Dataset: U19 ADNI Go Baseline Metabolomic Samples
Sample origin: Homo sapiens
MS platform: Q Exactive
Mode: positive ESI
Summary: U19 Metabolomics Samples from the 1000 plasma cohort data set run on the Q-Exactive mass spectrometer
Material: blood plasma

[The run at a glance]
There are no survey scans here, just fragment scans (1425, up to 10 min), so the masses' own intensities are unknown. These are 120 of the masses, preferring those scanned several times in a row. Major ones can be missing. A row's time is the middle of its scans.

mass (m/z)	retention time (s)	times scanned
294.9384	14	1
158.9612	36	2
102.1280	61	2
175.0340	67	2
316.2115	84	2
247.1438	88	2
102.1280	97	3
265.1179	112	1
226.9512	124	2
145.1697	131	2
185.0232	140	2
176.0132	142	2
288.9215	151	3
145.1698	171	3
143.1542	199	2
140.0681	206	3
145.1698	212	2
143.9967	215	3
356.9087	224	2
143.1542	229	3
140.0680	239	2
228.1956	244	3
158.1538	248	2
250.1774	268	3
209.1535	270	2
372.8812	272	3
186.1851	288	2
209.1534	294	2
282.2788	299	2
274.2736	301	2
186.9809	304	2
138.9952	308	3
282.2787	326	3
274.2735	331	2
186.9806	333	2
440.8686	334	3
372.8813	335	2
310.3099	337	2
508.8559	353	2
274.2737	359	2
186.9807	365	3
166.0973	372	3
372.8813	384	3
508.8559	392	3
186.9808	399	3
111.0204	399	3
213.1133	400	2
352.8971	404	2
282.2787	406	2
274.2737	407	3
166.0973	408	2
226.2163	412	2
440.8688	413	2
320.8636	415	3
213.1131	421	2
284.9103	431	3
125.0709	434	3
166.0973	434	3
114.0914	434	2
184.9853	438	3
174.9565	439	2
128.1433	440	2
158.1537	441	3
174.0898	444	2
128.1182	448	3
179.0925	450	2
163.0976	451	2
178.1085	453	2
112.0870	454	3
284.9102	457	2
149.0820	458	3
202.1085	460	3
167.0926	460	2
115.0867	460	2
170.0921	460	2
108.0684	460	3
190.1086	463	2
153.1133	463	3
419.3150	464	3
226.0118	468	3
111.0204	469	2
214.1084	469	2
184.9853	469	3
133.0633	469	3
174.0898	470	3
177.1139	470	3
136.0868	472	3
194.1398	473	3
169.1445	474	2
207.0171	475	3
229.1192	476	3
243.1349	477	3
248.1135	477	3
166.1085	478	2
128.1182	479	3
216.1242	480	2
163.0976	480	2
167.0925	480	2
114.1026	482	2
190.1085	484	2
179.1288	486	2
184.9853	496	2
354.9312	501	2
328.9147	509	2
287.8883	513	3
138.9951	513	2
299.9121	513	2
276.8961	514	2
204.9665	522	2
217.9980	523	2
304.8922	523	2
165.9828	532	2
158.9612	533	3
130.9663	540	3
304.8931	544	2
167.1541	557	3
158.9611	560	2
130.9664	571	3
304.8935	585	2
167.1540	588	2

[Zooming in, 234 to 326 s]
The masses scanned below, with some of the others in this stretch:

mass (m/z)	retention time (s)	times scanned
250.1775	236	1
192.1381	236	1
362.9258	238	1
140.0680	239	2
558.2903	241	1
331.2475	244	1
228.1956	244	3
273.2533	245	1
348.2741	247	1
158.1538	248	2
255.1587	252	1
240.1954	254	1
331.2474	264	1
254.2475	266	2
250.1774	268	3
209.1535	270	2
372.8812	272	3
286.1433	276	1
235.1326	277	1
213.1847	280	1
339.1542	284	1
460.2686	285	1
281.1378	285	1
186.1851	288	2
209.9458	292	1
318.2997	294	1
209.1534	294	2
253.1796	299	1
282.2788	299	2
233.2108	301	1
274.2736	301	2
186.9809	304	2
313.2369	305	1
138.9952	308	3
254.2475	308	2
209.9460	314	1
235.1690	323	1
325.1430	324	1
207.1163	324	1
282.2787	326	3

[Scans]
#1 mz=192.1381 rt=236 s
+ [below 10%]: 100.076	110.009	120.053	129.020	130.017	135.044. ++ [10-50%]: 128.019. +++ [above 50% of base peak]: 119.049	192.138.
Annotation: Ion formula C12H18NO+; adduct and structure open. (p = 1.00) Class: Benzene and substituted derivatives.

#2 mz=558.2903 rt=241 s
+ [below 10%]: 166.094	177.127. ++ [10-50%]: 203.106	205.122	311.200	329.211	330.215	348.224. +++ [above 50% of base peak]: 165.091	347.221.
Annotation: Fragment formulas: 347.221 C21H31O4+, 329.211 C21H29O3+, 203.106 C13H15O2+, 165.091 C10H13O2+. Likely formula C27H40O11 ([M+NH4]+, ion C27H44NO11+). (p = 0.98)

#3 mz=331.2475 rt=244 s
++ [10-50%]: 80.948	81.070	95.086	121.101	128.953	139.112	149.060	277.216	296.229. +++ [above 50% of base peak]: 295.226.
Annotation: Likely formula C18H34O5 ([M+H]+, ion C18H35O5+). (p = 0.97)

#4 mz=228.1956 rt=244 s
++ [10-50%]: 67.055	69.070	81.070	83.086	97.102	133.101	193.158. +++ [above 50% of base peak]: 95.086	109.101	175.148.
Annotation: Assigned product ions: 175.148 C13H19+, 109.101 C8H13+, 95.086 C7H11+. Ion formula C13H26NO2+; adduct and structure open. (p = 1.00) Class: Fatty Acyls.

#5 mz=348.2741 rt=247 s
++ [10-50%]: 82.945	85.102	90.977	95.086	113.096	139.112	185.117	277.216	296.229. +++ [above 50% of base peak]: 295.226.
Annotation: Elutes with scan 3, and together they fit one molecule, C18H34O5, as [M+H]+ there and [M+NH4]+ here. Tentatively the lipid FA 18:1;O3 (C18H34O5, [M+NH4]+). (p = 0.55)

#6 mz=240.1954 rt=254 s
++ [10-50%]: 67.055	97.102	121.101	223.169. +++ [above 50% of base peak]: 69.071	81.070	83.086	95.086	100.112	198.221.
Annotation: Fragment formulas: 223.169 C14H23O2+, 121.101 C9H13+, 95.086 C7H11+, 83.086 C6H11+, 81.070 C6H9+, 69.071 C5H9+. Ion formula C14H26NO2+; adduct and structure open. (p = 0.99)

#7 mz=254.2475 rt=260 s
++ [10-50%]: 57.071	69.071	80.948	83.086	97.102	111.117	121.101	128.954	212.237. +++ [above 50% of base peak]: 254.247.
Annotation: Fragment formulas: 212.237 C14H30N+, 97.102 C7H13+, 83.086 C6H11+, 69.071 C5H9+. Ion formula C16H32NO+; adduct and structure open. (p = 1.00).
Possible structures (probability): N-[(Z)-tetradec-9-enyl]acetamide, CCCCC=CCCCCCCCCNC(C)=O as [M+H]+ 0.12; N-(3-hydroxytetradecan-2-yl)acetamide, CCCCCCCCCCCC(O)C(C)NC(C)=O as [M+H-H2O]+ 0.07; not listed 0.81

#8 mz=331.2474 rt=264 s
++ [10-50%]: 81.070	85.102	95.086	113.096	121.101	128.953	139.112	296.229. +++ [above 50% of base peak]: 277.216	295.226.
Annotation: Assigned product ions: 295.226 C18H31O3+, 277.216 C18H29O2+, 139.112 C9H15O+, 121.101 C9H13+, 113.096 C7H13O+, 95.086 C7H11+. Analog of FA 18:1;O2; mass difference +15.9949, +O. Likely C18H34O5, observed as [M+H]+. Treat the relationship as a lead only.

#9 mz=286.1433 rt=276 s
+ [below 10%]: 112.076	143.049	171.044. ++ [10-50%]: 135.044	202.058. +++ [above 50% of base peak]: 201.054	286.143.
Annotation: C17H19NO3, seen as [M+H]+. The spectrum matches Piperine, O=C(C=CC=Cc1ccc2c(c1)OCO2)N1CCCCC1 (MSI level 2). Belongs to Alkaloids and derivatives.

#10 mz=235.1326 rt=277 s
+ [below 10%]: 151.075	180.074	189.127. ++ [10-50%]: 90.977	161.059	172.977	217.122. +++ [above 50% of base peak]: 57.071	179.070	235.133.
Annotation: Likely formula C14H18O3 ([M+H]+, ion C14H19O3+). (p = 0.95).
Possible structures for C14H18O3 [M+H]+ (probability): 7-tert-butyl-5,8-dihydroxy-3,4-dihydro-2H-naphthalen-1-one, CC(C)(C)c1cc(O)c2c(c1O)C(=O)CCC2 0.09; 1-(3-acetyl-5-tert-butyl-2-hydroxyphenyl)ethanone, CC(=O)c1cc(C(C)(C)C)cc(C(C)=O)c1O 0.04; CC(C)(C)c1cc(C(=O)O)c(O)c2c1CCC2 0.04; not listed 0.83

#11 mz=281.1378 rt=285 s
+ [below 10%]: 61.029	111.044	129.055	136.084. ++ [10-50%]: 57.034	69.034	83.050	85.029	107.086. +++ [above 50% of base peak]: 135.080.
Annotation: Peaks explained: 135.080 C9H11O+, 107.086 C8H11+, 83.050 C5H7O+, 69.034 C4H5O+. Ion formula C15H21O5+; adduct and structure open. (p = 1.00).
Possible structures for C15H22O6 [M+H-H2O]+ (probability): Cc1ccc(C2OC(CO)C(O)C(C(O)CO)O2)cc1C 0.27; Cc1ccc(C2OCC(O)C(C(O)C(O)CO)O2)cc1C 0.09; Cc1ccc(C2OCC(O)C(C(O)C(O)CO)O2)c(C)c1 0.07; not listed 0.57

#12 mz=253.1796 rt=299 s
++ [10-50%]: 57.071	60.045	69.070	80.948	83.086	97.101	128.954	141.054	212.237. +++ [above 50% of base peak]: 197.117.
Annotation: Peaks explained: 197.117 C11H17O3+, 141.054 C7H9O3+, 97.101 C7H13+, 83.086 C6H11+, 69.070 C5H9+, 57.071 C4H9+. Likely formula C15H24O3 ([M+H]+, ion C15H25O3+). (p = 0.95)

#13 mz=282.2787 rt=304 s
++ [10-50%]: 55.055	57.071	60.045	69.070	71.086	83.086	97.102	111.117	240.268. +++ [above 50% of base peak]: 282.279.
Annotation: Ion formula C18H36NO+; adduct and structure open. (p = 1.00).
Possible structures (probability): N-[(E)-hexadec-2-enyl]acetamide, CCCCCCCCCCCCCC=CCNC(C)=O as [M+H]+ 0.44; N-[(2S,3R)-3-hydroxyhexadecan-2-yl]acetamide, CCCCCCCCCCCCCC(O)C(C)NC(C)=O as [M+H-H2O]+ 0.08; not listed 0.48

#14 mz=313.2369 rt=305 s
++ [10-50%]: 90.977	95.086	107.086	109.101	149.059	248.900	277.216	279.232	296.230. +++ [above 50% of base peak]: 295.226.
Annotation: Assigned product ions: 295.226 C18H31O3+, 277.216 C18H29O2+, 95.086 C7H11+. Likely formula C18H32O4 ([M+H]+, ion C18H33O4+). (p = 0.85)

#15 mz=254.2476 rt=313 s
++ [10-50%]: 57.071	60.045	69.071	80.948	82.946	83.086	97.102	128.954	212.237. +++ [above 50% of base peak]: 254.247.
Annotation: Ion formula C16H32NO+; adduct and structure open. (p = 1.00).
Possible structures (probability): N-[(Z)-tetradec-9-enyl]acetamide, CCCCC=CCCCCCCCCNC(C)=O as [M+H]+ 0.12; N-(3-hydroxytetradecan-2-yl)acetamide, CCCCCCCCCCCC(O)C(C)NC(C)=O as [M+H-H2O]+ 0.07; not listed 0.81

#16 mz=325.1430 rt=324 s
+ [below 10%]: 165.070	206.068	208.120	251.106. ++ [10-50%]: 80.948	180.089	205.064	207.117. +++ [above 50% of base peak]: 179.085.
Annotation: Likely formula C20H20O4 ([M+H]+, ion C20H21O4+). (p = 0.96)

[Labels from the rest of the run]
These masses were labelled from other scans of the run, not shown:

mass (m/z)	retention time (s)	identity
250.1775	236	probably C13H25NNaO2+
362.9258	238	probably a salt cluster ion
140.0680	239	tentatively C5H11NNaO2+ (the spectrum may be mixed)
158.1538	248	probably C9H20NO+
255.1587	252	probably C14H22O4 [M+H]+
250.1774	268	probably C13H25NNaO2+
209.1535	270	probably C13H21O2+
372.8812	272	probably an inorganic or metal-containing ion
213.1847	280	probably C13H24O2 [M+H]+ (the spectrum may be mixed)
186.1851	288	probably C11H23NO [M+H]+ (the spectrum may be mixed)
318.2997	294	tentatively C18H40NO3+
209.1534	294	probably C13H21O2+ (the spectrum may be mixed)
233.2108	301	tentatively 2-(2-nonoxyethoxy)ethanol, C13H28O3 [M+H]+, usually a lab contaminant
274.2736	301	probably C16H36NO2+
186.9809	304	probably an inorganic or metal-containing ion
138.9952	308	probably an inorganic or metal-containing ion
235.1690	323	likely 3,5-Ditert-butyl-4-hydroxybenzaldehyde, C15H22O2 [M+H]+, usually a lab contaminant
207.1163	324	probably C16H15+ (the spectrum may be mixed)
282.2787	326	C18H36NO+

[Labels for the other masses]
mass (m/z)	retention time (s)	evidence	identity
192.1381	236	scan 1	C12H18NO+
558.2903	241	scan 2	probably C27H40O11 [M+NH4]+
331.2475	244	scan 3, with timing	probably [M+H]+ of the molecule that gives 348.2741 (tentatively FA 18:1;O3)
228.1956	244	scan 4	C13H26NO2+
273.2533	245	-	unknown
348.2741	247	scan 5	tentatively FA 18:1;O3, C18H34O5 [M+NH4]+
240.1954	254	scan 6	C14H26NO2+
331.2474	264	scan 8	probably C18H34O5 [M+H]+
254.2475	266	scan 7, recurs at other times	C16H32NO+ (perhaps background, or a peak's tail)
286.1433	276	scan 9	putatively Piperine, C17H19NO3 [M+H]+
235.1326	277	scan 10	probably C14H18O3 [M+H]+
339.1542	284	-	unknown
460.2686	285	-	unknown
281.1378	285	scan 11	C15H21O5+
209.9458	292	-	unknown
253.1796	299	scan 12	probably C15H24O3 [M+H]+
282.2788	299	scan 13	C18H36NO+
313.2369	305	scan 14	probably C18H32O4 [M+H]+
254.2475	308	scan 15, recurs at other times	C16H32NO+ (perhaps background, or a peak's tail)
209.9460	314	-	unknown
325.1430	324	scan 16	probably C20H20O4 [M+H]+

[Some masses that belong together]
- At 247 s, 2 masses probably come from one molecule, tentatively FA 18:1;O3 (C18H34O5): 348.2741 [M+NH4]+ and 331.2475 [M+H]+.